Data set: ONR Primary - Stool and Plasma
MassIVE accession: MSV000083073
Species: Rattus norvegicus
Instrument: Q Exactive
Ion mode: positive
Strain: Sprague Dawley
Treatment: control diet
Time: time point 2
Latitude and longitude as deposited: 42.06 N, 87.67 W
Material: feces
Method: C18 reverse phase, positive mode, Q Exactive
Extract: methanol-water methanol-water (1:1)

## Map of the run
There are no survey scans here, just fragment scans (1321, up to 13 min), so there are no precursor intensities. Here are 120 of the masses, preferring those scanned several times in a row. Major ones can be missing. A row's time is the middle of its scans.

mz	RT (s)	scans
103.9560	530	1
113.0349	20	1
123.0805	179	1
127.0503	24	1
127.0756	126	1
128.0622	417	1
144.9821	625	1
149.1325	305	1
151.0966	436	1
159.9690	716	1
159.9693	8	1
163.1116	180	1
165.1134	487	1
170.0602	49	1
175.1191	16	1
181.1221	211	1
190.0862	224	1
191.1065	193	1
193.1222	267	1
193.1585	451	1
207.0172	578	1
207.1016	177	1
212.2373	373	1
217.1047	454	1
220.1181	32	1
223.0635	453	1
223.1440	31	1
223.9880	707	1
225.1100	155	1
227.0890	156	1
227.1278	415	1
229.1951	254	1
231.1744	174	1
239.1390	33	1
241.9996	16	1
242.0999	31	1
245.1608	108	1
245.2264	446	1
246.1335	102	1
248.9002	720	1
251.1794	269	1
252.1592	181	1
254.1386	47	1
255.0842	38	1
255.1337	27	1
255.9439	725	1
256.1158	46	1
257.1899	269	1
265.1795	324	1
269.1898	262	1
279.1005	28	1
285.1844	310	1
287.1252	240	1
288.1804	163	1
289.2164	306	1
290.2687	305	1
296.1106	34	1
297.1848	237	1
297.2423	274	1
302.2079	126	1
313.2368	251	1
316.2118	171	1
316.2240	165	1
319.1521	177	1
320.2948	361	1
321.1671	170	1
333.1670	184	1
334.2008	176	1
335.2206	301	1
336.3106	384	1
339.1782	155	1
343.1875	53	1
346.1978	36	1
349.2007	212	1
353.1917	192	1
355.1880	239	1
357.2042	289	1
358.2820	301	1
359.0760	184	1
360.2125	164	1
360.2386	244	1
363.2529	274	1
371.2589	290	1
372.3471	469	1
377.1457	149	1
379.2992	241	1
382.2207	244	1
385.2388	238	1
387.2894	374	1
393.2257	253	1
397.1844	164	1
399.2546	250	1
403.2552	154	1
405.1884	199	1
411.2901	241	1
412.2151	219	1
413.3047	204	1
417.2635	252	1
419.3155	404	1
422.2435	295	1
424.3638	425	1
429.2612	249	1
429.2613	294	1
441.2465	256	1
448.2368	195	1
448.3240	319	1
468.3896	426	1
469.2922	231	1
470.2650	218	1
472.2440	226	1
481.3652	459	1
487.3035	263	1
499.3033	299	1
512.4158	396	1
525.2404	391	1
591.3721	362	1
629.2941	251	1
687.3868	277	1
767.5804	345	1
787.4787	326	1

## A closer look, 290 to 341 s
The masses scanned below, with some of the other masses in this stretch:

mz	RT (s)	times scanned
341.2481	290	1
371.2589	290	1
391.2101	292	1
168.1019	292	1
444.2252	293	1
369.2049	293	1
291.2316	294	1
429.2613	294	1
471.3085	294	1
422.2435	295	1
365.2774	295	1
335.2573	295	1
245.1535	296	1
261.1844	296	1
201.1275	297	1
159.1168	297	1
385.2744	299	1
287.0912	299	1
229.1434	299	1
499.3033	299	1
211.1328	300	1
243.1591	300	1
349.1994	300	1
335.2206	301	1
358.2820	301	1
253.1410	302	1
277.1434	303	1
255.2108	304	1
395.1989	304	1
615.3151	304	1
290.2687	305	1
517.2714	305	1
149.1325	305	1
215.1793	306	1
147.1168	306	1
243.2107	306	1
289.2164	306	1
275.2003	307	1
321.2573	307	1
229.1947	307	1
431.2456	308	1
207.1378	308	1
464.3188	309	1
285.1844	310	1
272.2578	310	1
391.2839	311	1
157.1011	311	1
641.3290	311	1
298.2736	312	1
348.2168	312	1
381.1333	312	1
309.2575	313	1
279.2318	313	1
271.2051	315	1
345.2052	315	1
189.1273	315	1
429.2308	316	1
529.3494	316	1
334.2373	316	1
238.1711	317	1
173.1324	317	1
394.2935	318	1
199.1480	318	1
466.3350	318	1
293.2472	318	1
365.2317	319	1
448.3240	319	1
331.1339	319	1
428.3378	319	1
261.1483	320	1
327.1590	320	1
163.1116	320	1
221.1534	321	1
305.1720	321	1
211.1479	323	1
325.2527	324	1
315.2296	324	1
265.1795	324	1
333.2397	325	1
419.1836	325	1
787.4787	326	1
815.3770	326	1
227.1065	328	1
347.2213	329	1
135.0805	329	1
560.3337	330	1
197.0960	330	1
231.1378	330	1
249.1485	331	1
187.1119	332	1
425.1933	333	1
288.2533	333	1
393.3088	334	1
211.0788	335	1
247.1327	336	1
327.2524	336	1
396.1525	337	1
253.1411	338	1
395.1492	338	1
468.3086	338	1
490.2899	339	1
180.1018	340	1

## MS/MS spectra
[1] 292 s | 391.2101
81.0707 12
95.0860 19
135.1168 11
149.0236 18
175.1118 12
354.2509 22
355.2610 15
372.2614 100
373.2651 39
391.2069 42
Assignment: Tentative composition C20H32NaO6+. This ion alone may not settle the call. Much of the strong signal is not assigned to this ion.

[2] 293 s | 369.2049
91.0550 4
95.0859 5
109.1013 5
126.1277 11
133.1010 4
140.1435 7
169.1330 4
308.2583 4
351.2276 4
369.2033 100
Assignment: Tentative composition C21H30NaO4+. A better scan would help confirm this.
Annotated peaks:
  91.0550 C7H7+
  95.0859 C7H11+
  109.1013 C8H13+
  133.1010 C10H13+
  369.2033 C21H30NaO4+ precursor

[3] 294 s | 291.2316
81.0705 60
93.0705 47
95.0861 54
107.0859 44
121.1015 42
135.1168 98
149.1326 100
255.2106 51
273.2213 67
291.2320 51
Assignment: C19H31O2+; most likely C19H30O2 as [M+H]+. No structure assigned.
Possible structures for C19H30O2 [M+H]+ (probability):
  androst-5-en-3beta,17beta-diol, CC12CCC(O)CC1=CCC1C2CCC2(C)C(O)CCC12: 0.11
  something else: 0.89
Annotated peaks:
  81.0705 C6H9+
  93.0705 C7H9+
  95.0861 C7H11+
  107.0859 C8H11+
  121.1015 C9H13+
  135.1168 C10H15+
  149.1326 C11H17+
  255.2106 C19H27+
  273.2213 C19H29O+
  291.2320 C19H31O2+ precursor

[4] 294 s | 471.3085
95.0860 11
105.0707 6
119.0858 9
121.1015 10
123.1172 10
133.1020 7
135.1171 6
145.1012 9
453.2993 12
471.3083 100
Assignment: Ion C27H44NaO5+; neutral C27H44O5, RDBE 6; structure open.
Annotated peaks:
  95.0860 C7H11+
  105.0707 C8H9+
  119.0858 C9H11+
  121.1015 C9H13+
  123.1172 C9H15+
  133.1020 C10H13+
  135.1171 C10H15+
  145.1012 C11H13+
  453.2993 C27H42NaO4+
  471.3083 C27H44NaO5+ precursor

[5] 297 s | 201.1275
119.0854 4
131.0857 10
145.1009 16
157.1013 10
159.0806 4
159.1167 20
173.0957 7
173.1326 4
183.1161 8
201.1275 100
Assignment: Ion formula C14H17O+; adduct and structure open.
Annotated peaks:
  119.0854 C9H11+
  131.0857 C10H11+
  145.1009 C11H13+
  157.1013 C12H13+
  159.0806 C11H11O+
  159.1167 C12H15+
  173.0957 C12H13O+
  173.1326 C13H17+
  201.1275 C14H17O+ precursor

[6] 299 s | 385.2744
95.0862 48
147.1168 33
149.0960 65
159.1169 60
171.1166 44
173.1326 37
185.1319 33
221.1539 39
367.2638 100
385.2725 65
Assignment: Level 3: related to the [M+H-2H2O]+ ion of Muricholic acid, CC(CCC(=O)O)C1CCC2C3C(O)C(O)C4CC(O)CCC4(C)C3CCC12C, with +C (+12.0000 Da). (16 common, 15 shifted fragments) Ion formula C25H37O3+. The formula is firmer than the structure.
Annotated peaks:
  95.0862 C7H11+
  147.1168 C11H15+
  159.1169 C12H15+
  171.1166 C13H15+
  173.1326 C13H17+
  367.2638 C25H35O2+
  385.2725 C25H37O3+ precursor

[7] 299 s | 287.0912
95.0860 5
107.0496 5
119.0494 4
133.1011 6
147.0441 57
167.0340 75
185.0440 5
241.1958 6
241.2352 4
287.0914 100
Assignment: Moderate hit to Sakuranetin, c1cc(O)ccc1C1CC(=O)c2c(O)cc(OC)cc2O1; C16H14O5 as [M+H]+. The formula is firmer than the structure.
Annotated peaks:
  119.0494 C8H7O+
  147.0441 C9H7O2+
  167.0340 C8H7O4+
  287.0914 C16H15O5+ precursor

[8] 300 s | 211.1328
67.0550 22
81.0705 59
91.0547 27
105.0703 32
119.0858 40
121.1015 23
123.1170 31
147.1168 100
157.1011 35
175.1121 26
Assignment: Tentatively the lipid FA 12:2;O2 (C12H20O4, [M+H-H2O]+).
Annotated peaks:
  67.0550 C5H7+
  81.0705 C6H9+
  91.0547 C7H7+
  105.0703 C8H9+
  119.0858 C9H11+
  121.1015 C9H13+
  123.1170 C9H15+
  147.1168 C11H15+
  157.1011 C12H13+
  175.1121 C12H15O+

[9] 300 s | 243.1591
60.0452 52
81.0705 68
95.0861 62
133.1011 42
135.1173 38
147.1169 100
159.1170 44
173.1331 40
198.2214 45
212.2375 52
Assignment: Tentative composition C13H23O4+.
Annotated peaks:
  81.0705 C6H9+
  95.0861 C7H11+
  133.1011 C10H13+
  135.1173 C10H15+
  147.1169 C11H15+
  159.1170 C12H15+

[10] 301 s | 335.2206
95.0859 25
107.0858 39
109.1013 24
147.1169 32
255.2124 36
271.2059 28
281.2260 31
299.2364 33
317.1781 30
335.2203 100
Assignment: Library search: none. No confident formula. Losses from the precursor: CH2O2 + H2O to 271.2059. Small ions: 147.1169 C11H15+, 109.1013 C8H13+, 107.0858 C8H11+, 95.0859 C7H11+.

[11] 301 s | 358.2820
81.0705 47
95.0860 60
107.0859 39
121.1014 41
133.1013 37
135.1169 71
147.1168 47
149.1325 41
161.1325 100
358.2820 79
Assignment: Tentative composition C24H37O2+. The selected precursor is its M+1 isotope peak.

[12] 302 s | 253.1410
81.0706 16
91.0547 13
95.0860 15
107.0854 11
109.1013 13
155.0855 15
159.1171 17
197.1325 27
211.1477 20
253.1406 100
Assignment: Tentative composition C12H22NaO4+. The call may need more than this one scan.
Annotated peaks:
  81.0706 C6H9+
  91.0547 C7H7+
  95.0860 C7H11+
  107.0854 C8H11+
  109.1013 C8H13+
  159.1171 C12H15+
  253.1406 C12H22NaO4+ precursor

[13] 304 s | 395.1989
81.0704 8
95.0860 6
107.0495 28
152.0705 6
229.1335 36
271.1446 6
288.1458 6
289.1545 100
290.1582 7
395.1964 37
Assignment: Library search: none. No confident formula. Small ions: 152.0705 C8H10NO2+, 107.0495 C7H7O+, 95.0860 C7H11+, 81.0704 C6H9+.

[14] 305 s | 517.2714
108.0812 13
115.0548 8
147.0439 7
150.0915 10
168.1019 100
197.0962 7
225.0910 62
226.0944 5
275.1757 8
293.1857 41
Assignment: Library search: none. No confident formula. Small ions: 150.0915 C9H12NO+, 115.0548 C9H7+, 108.0812 C7H10N+.

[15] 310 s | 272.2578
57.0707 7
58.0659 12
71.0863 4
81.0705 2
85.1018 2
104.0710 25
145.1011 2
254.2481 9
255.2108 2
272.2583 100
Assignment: Likely 2-(Dodecyldimethylammonio)acetate, CCCCCCCCCCCC[N+](C)(C)CC(=O)[O-] or a close isomer (C16H33NO2, [M+H]+). Likely class: Carboxylic acids and derivatives.
Annotated peaks:
  57.0707 C4H9+
  58.0659 C3H8N+
  71.0863 C5H11+
  81.0705 C6H9+
  85.1018 C6H13+
  104.0710 C4H10NO2+
  254.2481 C16H32NO+
  272.2583 C16H34NO2+ precursor

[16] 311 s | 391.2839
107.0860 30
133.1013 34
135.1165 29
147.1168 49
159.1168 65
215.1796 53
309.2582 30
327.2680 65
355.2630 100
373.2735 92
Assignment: Ion formula C24H39O4+; adduct and structure open. Likely class: Steroids and steroid derivatives.
Possible structures for C24H38O4 [M+H]+ (probability):
  3alpha,12beta-Dihydroxy-5beta-chol-9(11)-en-24-oic Acid, CC(CCC(=O)O)C1CCC2C3CCC4CC(O)CCC4(C)C3=CC(O)C12C: 0.09
  6beta-Hydroxy-3-oxo-5beta-cholan-24-oic Acid, CC(CCC(=O)O)C1CCC2C3CC(O)C4CC(=O)CCC4(C)C3CCC12C: 0.08
  3beta-Hydroxy-11-oxo-5beta-cholan-24-oic Acid, CC(CCC(=O)O)C1CCC2C3CCC4CC(O)CCC4(C)C3C(=O)CC12C: 0.07
  CC(CCC(=O)O)C1CCC2C3CCC4CC(O)C(=O)CC4(C)C3CCC12C: 0.04
  something else: 0.72
Annotated peaks:
  107.0860 C8H11+
  133.1013 C10H13+
  135.1165 C10H15+
  147.1168 C11H15+
  159.1168 C12H15+
  215.1796 C16H23+
  309.2582 C23H33+
  355.2630 C24H35O2+
  373.2735 C24H37O3+

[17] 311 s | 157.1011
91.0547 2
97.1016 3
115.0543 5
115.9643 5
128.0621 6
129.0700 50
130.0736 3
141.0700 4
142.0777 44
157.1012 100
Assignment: Ion formula C12H13+; adduct and structure open.
Annotated peaks:
  91.0547 C7H7+
  115.0543 C9H7+
  128.0621 C10H8+•
  129.0700 C10H9+
  141.0700 C11H9+
  142.0777 C11H10+•
  157.1012 C12H13+ precursor

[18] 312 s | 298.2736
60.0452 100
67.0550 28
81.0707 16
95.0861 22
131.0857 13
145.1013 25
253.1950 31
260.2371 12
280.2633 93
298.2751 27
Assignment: Ion formula C18H36NO2+; adduct and structure open.
Annotated peaks:
  60.0452 C2H6NO+
  67.0550 C5H7+
  81.0707 C6H9+
  95.0861 C7H11+
  131.0857 C10H11+
  145.1013 C11H13+
  280.2633 C18H34NO+
  298.2751 C18H36NO2+ precursor

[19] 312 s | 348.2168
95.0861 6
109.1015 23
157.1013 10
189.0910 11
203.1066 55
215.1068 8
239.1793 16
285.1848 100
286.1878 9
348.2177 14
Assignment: Ion formula C20H30NO4+; adduct and structure open. Likely class: Prenol lipids.
Annotated peaks:
  95.0861 C7H11+
  109.1015 C8H13+
  157.1013 C12H13+
  189.0910 C12H13O2+
  203.1066 C13H15O2+
  215.1068 C14H15O2+
  239.1793 C18H23+
  285.1848 C19H25O2+
  348.2177 C20H30NO4+ precursor

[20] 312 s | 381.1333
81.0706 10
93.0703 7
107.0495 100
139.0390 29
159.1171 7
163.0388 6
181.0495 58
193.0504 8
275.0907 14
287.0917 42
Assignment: Ion formula C22H21O6+; adduct and structure open.
Annotated peaks:
  81.0706 C6H9+
  93.0703 C7H9+
  107.0495 C7H7O+
  139.0390 C7H7O3+
  159.1171 C12H15+
  163.0388 C9H7O3+
  181.0495 C9H9O4+
  193.0504 C10H9O4+
  287.0917 C16H15O5+

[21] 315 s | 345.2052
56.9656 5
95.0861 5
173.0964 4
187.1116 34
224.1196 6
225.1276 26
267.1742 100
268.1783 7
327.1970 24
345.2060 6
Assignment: Ion formula C21H29O4+; adduct and structure open. Likely class: Prenol lipids.
Annotated peaks:
  95.0861 C7H11+
  173.0964 C12H13O+
  187.1116 C13H15O+
  225.1276 C16H17O+
  267.1742 C19H23O+
  327.1970 C21H27O3+
  345.2060 C21H29O4+ precursor

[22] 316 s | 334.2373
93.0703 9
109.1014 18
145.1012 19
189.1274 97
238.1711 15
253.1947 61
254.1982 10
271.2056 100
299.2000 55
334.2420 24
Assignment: C20H32NO3+; most likely C20H28O3 as [M+NH4]+. No structure assigned.
Possible structures for C20H28O3 [M+NH4]+ (probability):
  CC(C)(O)c1ccc2c(c1)CCC1C(C)(C(=O)O)CCCC21C: 0.18
  Majusanic acid E, CC(CO)c1ccc2c(c1)CCC1C(C)(C(=O)O)CCCC21C: 0.06
  something else: 0.76
Annotated peaks:
  93.0703 C7H9+
  109.1014 C8H13+
  145.1012 C11H13+
  189.1274 C13H17O+
  253.1947 C19H25+
  271.2056 C19H27O+
  334.2420 C20H32NO3+ precursor

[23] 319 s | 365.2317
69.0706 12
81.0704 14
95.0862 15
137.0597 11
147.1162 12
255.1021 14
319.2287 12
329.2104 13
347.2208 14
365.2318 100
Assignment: Ion formula C21H33O5+; adduct and structure open.
Possible structures for C21H32O5 [M+H]+ (probability):
  Tetrahydrocortisone, CC12CCC(O)CC1CCC1C2C(=O)CC2(C)C1CCC2(O)C(=O)CO: 0.23
  Phellinignincisterol B, CC(C=CC(C)(O)C(C)(C)O)C1CCC2(O)C3=CC(=O)OC3CCC12C: 0.03
  something else: 0.74
Annotated peaks:
  69.0706 C5H9+
  81.0704 C6H9+
  95.0862 C7H11+
  137.0597 C8H9O2+
  365.2318 C21H33O5+ precursor

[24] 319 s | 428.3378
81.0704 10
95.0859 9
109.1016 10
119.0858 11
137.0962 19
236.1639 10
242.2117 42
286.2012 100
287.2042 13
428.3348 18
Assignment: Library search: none. Formula candidates: C24H46NO5+, score 0.56. If C24H46NO5+: fragment formulas: 286.2012 C15H28NO4+, 242.2117 C14H28NO2+, 137.0962 C9H13O+, 119.0858 C9H11+, 109.1016 C8H13+, 95.0859 C7H11+, 81.0704 C6H9+.

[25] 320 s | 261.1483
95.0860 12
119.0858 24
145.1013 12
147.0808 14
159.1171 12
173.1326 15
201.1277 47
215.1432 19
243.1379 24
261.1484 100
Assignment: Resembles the [M+H]+ spectrum of 7alpha-Hydroxydehydrocostus lactone (C=C1CCC2(O)C(=C)C(=O)OC2C2C(=C)CCC12, m/z 247.1329); the precursor differs by +CH2. (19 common, 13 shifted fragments) Ion C16H21O3+, neutral C16H20O3. The link is tentative.
Annotated peaks:
  95.0860 C7H11+
  119.0858 C9H11+
  145.1013 C11H13+
  147.0808 C10H11O+
  159.1171 C12H15+
  173.1326 C13H17+
  201.1277 C14H17O+
  215.1432 C15H19O+
  243.1379 C16H19O2+
  261.1484 C16H21O3+ precursor

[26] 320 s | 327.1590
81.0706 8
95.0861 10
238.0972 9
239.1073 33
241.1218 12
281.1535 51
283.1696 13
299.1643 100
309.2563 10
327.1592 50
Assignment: Ion formula C20H23O4+; adduct and structure open.
Annotated peaks:
  81.0706 C6H9+
  95.0861 C7H11+
  239.1073 C16H15O2+
  281.1535 C19H21O2+
  283.1696 C19H23O2+
  299.1643 C19H23O3+
  327.1592 C20H23O4+ precursor

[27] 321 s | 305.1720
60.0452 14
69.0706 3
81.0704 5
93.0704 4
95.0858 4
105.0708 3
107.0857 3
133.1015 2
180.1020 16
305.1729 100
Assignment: Ion formula C16H26NaO4+; adduct and structure open. This ion alone may not settle the call.
Annotated peaks:
  69.0706 C5H9+
  81.0704 C6H9+
  93.0704 C7H9+
  95.0858 C7H11+
  105.0708 C8H9+
  107.0857 C8H11+
  133.1015 C10H13+
  305.1729 C16H26NaO4+ precursor

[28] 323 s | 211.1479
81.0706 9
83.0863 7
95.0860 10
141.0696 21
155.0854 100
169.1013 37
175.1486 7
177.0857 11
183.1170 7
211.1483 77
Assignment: Ion formula C16H19+; adduct and structure open.
Annotated peaks:
  81.0706 C6H9+
  83.0863 C6H11+
  95.0860 C7H11+
  141.0696 C11H9+
  155.0854 C12H11+
  169.1013 C13H13+
  183.1170 C14H15+
  211.1483 C16H19+ precursor

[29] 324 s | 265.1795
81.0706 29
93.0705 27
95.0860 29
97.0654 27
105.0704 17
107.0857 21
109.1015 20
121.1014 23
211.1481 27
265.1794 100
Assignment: Ion formula C16H25O3+; adduct and structure open.
Annotated peaks:
  81.0706 C6H9+
  93.0705 C7H9+
  95.0860 C7H11+
  97.0654 C6H9O+
  105.0704 C8H9+
  107.0857 C8H11+
  109.1015 C8H13+
  121.1014 C9H13+
  211.1481 C16H19+
  265.1794 C16H25O3+ precursor

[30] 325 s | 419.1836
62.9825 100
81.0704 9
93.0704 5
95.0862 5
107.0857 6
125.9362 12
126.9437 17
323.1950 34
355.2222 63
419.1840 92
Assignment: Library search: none. No confident formula. Small ions: 107.0857 C8H11+, 95.0862 C7H11+, 81.0704 C6H9+.

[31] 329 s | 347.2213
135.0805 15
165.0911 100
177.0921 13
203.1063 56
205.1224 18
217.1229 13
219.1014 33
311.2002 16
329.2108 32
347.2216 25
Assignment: C21H31O4+; most likely C21H30O4 as [M+H]+. No structure assigned.
Possible structures for C21H30O4 [M+H]+ (probability):
  Cc1c(C)c2c(c(C)c1O)C=CC(C)(CCCC(C)CCC(=O)O)O2 (in silico): 0.13
  something else: 0.87
Annotated peaks:
  135.0805 C9H11O+
  165.0911 C10H13O2+
  177.0921 C11H13O2+
  203.1063 C13H15O2+
  205.1224 C13H17O2+
  217.1229 C14H17O2+
  219.1014 C13H15O3+
  347.2216 C21H31O4+ precursor

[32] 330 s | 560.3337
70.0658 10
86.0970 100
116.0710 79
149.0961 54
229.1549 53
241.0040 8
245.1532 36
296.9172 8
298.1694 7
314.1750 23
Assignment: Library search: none. No confident formula. Small ions: 149.0961 C10H13O+, 116.0710 C5H10NO2+, 86.0970 C5H12N+.

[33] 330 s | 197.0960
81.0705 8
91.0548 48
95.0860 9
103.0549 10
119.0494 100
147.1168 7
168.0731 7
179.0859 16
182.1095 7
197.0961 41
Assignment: Ion formula C14H13O+; adduct and structure open.
Possible structures for C14H12O [M+H]+ (probability):
  stilben-4-ol, Oc1ccc(C=Cc2ccccc2)cc1: 0.16
  2-[(E)-2-phenylethenyl]phenol, Oc1ccccc1C=Cc1ccccc1: 0.05
  3-[(E)-2-phenylethenyl]phenol, Oc1cccc(C=Cc2ccccc2)c1: 0.03
  something else: 0.76
Annotated peaks:
  81.0705 C6H9+
  91.0548 C7H7+
  103.0549 C8H7+
  119.0494 C8H7O+
  179.0859 C14H11+
  197.0961 C14H13O+ precursor

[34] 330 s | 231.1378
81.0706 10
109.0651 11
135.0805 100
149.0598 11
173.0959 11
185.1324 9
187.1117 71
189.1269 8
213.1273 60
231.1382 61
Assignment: Ion formula C15H19O2+; adduct and structure open.
Possible structures for C15H20O3 [M+H-H2O]+ (probability):
  Cc1ccc2c(c1C)OC(C)(CCC(=O)O)CC2: 0.16
  something else: 0.84
Annotated peaks:
  81.0706 C6H9+
  109.0651 C7H9O+
  135.0805 C9H11O+
  149.0598 C9H9O2+
  173.0959 C12H13O+
  185.1324 C14H17+
  187.1117 C13H15O+
  213.1273 C15H17O+
  231.1382 C15H19O2+ precursor

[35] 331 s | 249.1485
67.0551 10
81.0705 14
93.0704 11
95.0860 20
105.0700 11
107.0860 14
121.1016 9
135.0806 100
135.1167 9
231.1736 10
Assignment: Ion formula C15H21O3+; adduct and structure open.
Annotated peaks:
  67.0551 C5H7+
  81.0705 C6H9+
  93.0704 C7H9+
  95.0860 C7H11+
  105.0700 C8H9+
  107.0860 C8H11+
  121.1016 C9H13+
  135.0806 C9H11O+
  135.1167 C10H15+

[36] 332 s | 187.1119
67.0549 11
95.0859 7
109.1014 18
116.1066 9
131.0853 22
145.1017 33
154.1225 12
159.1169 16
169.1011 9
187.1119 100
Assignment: Tentative composition C13H15O+.
Possible structures for C13H14O [M+H]+ (probability):
  1,2,3,5,7,8-hexahydrocyclopenta[b]naphthalen-6-one, O=C1CCc2cc3c(cc2C1)CCC3: 0.06
  4-cyclopropyltricyclo[5.2.1.02,6]deca-4,8-dien-3-one, O=C1C(C2CC2)=CC2C3C=CC(C3)C12: 0.06
  2-cyclohexa-1,3-dien-1-ylcyclohexa-1,5-diene-1-carbaldehyde, O=CC1=C(C2=CC=CCC2)CCC=C1: 0.06
  something else: 0.82
Annotated peaks:
  67.0549 C5H7+
  95.0859 C7H11+
  131.0853 C10H11+
  145.1017 C11H13+
  159.1169 C12H15+
  169.1011 C13H13+
  187.1119 C13H15O+ precursor

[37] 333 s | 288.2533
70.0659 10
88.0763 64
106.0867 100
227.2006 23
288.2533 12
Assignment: [M+H]+, C16H33NO3, CCCCCCCCCCCC(=O)N(CCO)CCO, Lauryl diethanolamide [level 2] Branching and double-bond position are not determined by this spectrum.
Annotated peaks:
  70.0659 C4H8N+
  88.0763 C4H10NO+
  106.0867 C4H12NO2+
  227.2006 C14H27O2+
  288.2533 C16H34NO3+ precursor

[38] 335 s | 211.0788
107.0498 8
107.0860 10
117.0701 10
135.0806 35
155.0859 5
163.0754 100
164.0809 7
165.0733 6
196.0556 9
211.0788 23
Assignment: Ion formula C11H15O2S+; adduct and structure open.
Annotated peaks:
  107.0498 C7H7O+
  107.0860 C8H11+
  117.0701 C9H9+
  135.0806 C9H11O+
  163.0754 C10H11O2+
  165.0733 C10H13S+
  211.0788 C11H15O2S+ precursor

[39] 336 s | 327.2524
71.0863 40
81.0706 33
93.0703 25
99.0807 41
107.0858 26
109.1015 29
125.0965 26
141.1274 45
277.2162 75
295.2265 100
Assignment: C19H35O4+; most likely C19H34O4 as [M+H]+. No structure assigned. Likely class: Fatty Acyls.
Possible structures for C19H34O4 [M+H]+ (probability):
  CCCCCC(=O)CCCC(=O)CCCCCCCC(=O)OC (in silico): 0.12
  something else: 0.88
Annotated peaks:
  71.0863 C5H11+
  81.0706 C6H9+
  93.0703 C7H9+
  99.0807 C6H11O+
  107.0858 C8H11+
  109.1015 C8H13+
  125.0965 C8H13O+
  141.1274 C9H17O+
  277.2162 C18H29O2+

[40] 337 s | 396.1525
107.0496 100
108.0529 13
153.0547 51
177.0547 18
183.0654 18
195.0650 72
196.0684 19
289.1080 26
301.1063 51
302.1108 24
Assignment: C23H23O6+; most likely C23H22O6 as [M+H]+. No structure assigned. The selected precursor is its M+1 isotope peak.

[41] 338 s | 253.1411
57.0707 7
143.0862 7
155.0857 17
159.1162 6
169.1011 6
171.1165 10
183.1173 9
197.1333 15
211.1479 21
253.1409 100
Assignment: Tentative composition C12H22NaO4+. The call may need more than this one scan.

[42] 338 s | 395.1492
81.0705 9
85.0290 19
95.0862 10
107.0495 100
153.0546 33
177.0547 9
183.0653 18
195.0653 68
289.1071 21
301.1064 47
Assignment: C23H23O6+; most likely C23H22O6 as [M+H]+. No structure assigned. Likely class: Diarylheptanoids.
Possible structures for C23H22O6 [M+H]+ (probability):
  COc1cc(O)c(Cc2ccccc2O)c(O)c1C(=O)CCc1ccc(O)cc1: 0.47
  something else: 0.53
Annotated peaks:
  81.0705 C6H9+
  85.0290 C4H5O2+
  95.0862 C7H11+
  107.0495 C7H7O+
  153.0546 C8H9O3+
  177.0547 C10H9O3+
  183.0653 C9H11O4+
  195.0653 C10H11O4+
  289.1071 C16H17O5+

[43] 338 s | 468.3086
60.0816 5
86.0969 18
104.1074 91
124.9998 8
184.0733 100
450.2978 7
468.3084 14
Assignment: lysophosphatidylcholine; LPC 14:0; C22H46NO7P; [M+H]+. The spectrum gives chain length, not branching or attachment site.
Annotated peaks:
  60.0816 C3H10N+
  86.0969 C5H12N+
  104.1074 C5H14NO+
  124.9998 C2H6O4P+
  184.0733 C5H15NO4P+
  450.2978 C22H45NO6P+
  468.3084 C22H47NO7P+ precursor

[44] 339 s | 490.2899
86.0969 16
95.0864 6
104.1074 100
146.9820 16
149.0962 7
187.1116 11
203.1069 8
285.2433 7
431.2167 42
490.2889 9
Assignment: Elutes with scan 43, and together they fit one molecule, C22H46NO7P, as [M+H]+ there and [M+Na]+ here. [M+Na]+ of C22H46NO7P. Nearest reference: LPC 14:0; the fit is partial. Class: lysophosphatidylcholine.
Annotated peaks:
  86.0969 C5H12N+
  104.1074 C5H14NO+
  146.9820 C2H5NaO4P+
  285.2433 C17H33O3+
  431.2167 C19H37NaO7P+
  490.2889 C22H46NNaO7P+ precursor

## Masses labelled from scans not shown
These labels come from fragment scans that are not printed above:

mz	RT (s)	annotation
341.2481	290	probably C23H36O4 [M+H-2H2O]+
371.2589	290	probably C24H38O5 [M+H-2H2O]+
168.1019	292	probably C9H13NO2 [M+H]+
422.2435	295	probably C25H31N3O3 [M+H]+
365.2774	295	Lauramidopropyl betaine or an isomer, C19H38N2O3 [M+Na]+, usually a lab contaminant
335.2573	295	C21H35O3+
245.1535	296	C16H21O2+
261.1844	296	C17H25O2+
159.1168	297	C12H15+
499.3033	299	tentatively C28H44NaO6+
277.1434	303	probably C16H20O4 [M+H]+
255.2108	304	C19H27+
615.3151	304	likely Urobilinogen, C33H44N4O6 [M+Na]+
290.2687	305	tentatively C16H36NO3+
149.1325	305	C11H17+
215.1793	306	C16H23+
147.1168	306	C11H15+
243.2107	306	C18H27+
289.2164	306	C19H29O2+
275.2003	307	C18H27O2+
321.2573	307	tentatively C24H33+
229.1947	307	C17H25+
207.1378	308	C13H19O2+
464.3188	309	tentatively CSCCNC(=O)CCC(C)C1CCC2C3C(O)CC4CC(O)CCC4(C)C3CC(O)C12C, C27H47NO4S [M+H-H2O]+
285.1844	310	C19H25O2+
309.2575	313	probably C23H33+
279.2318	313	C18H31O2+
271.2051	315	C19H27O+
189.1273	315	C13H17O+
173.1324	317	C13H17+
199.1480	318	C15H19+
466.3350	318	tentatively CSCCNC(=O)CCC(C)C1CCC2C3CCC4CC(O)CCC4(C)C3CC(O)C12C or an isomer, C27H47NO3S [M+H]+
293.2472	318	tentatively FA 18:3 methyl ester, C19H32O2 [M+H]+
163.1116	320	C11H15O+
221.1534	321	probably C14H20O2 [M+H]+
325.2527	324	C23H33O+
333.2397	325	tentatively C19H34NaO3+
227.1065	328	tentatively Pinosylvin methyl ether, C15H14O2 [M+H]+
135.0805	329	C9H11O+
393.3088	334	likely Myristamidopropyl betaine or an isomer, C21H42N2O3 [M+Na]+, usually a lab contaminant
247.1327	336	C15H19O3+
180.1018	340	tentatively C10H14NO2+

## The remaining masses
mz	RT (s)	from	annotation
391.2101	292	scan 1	tentatively C20H32NaO6+ (the spectrum may be mixed)
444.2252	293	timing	probably [M+Na]+ of the molecule that gives 422.2435 (C25H31N3O3)
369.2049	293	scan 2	tentatively C21H30NaO4+
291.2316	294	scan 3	probably C19H30O2 [M+H]+
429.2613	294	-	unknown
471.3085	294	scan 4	C27H44NaO5+
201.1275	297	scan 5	C14H17O+
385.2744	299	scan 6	C25H37O3+
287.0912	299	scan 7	tentatively Sakuranetin or an isomer, C16H14O5 [M+H]+
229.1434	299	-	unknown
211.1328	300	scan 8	tentatively FA 12:2;O2, C12H20O4 [M+H-H2O]+
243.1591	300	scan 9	tentatively C13H23O4+
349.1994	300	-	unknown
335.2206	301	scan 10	unknown
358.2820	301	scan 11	perhaps an isotope peak of C24H37O2+
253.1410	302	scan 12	tentatively C12H22NaO4+
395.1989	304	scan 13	unknown
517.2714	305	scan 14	unknown
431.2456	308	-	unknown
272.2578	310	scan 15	likely 2-(Dodecyldimethylammonio)acetate or an isomer, C16H33NO2 [M+H]+, usually a lab contaminant
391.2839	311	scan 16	C24H39O4+
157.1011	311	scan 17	C12H13+
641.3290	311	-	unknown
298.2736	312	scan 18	C18H36NO2+
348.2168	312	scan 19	C20H30NO4+
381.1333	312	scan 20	C22H21O6+
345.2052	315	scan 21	C21H29O4+
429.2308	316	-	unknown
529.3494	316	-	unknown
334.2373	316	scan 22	probably C20H28O3 [M+NH4]+
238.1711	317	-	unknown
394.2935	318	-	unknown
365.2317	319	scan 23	C21H33O5+
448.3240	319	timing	probably [M+H-H2O]+ of the molecule that gives 466.3350 (C27H47NO3S)
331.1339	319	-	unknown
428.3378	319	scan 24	unknown
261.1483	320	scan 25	probably C16H20O3 [M+H]+
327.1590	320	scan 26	C20H23O4+
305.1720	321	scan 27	probably C16H26NaO4+
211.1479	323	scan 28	C16H19+
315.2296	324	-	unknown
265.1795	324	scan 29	C16H25O3+
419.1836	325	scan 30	unknown
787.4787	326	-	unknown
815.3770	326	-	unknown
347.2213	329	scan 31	probably C21H30O4 [M+H]+
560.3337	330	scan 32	unknown
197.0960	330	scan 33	C14H13O+
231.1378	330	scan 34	C15H19O2+
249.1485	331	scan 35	C15H21O3+
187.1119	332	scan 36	tentatively C13H15O+
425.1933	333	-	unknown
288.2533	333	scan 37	putatively Lauryl diethanolamide or an isomer, C16H33NO3 [M+H]+, usually a lab contaminant
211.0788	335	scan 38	C11H15O2S+
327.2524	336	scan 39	probably C19H34O4 [M+H]+
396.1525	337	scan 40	perhaps an isotope peak of C23H23O6+
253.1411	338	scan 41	tentatively C12H22NaO4+
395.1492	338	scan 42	probably C23H22O6 [M+H]+
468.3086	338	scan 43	LPC 14:0, C22H46NO7P [M+H]+
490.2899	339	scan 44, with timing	probably [M+Na]+ of the molecule that gives 468.3086 (LPC 14:0)

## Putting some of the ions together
- At 295 s, 2 masses probably come from one molecule, C25H31N3O3: 422.2435 [M+H]+ and 444.2252 [M+Na]+.
- At 318 s, 2 masses probably come from one molecule, tentatively CSCCNC(=O)CCC(C)C1CCC2C3CCC4CC(O)CCC4(C)C3CC(O)C12C or an isomer (C27H47NO3S): 466.3350 [M+H]+ and 448.3240 [M+H-H2O]+.
- At 338 s, 2 masses probably come from one molecule, LPC 14:0 (C22H46NO7P): 468.3086 [M+H]+ and 490.2899 [M+Na]+.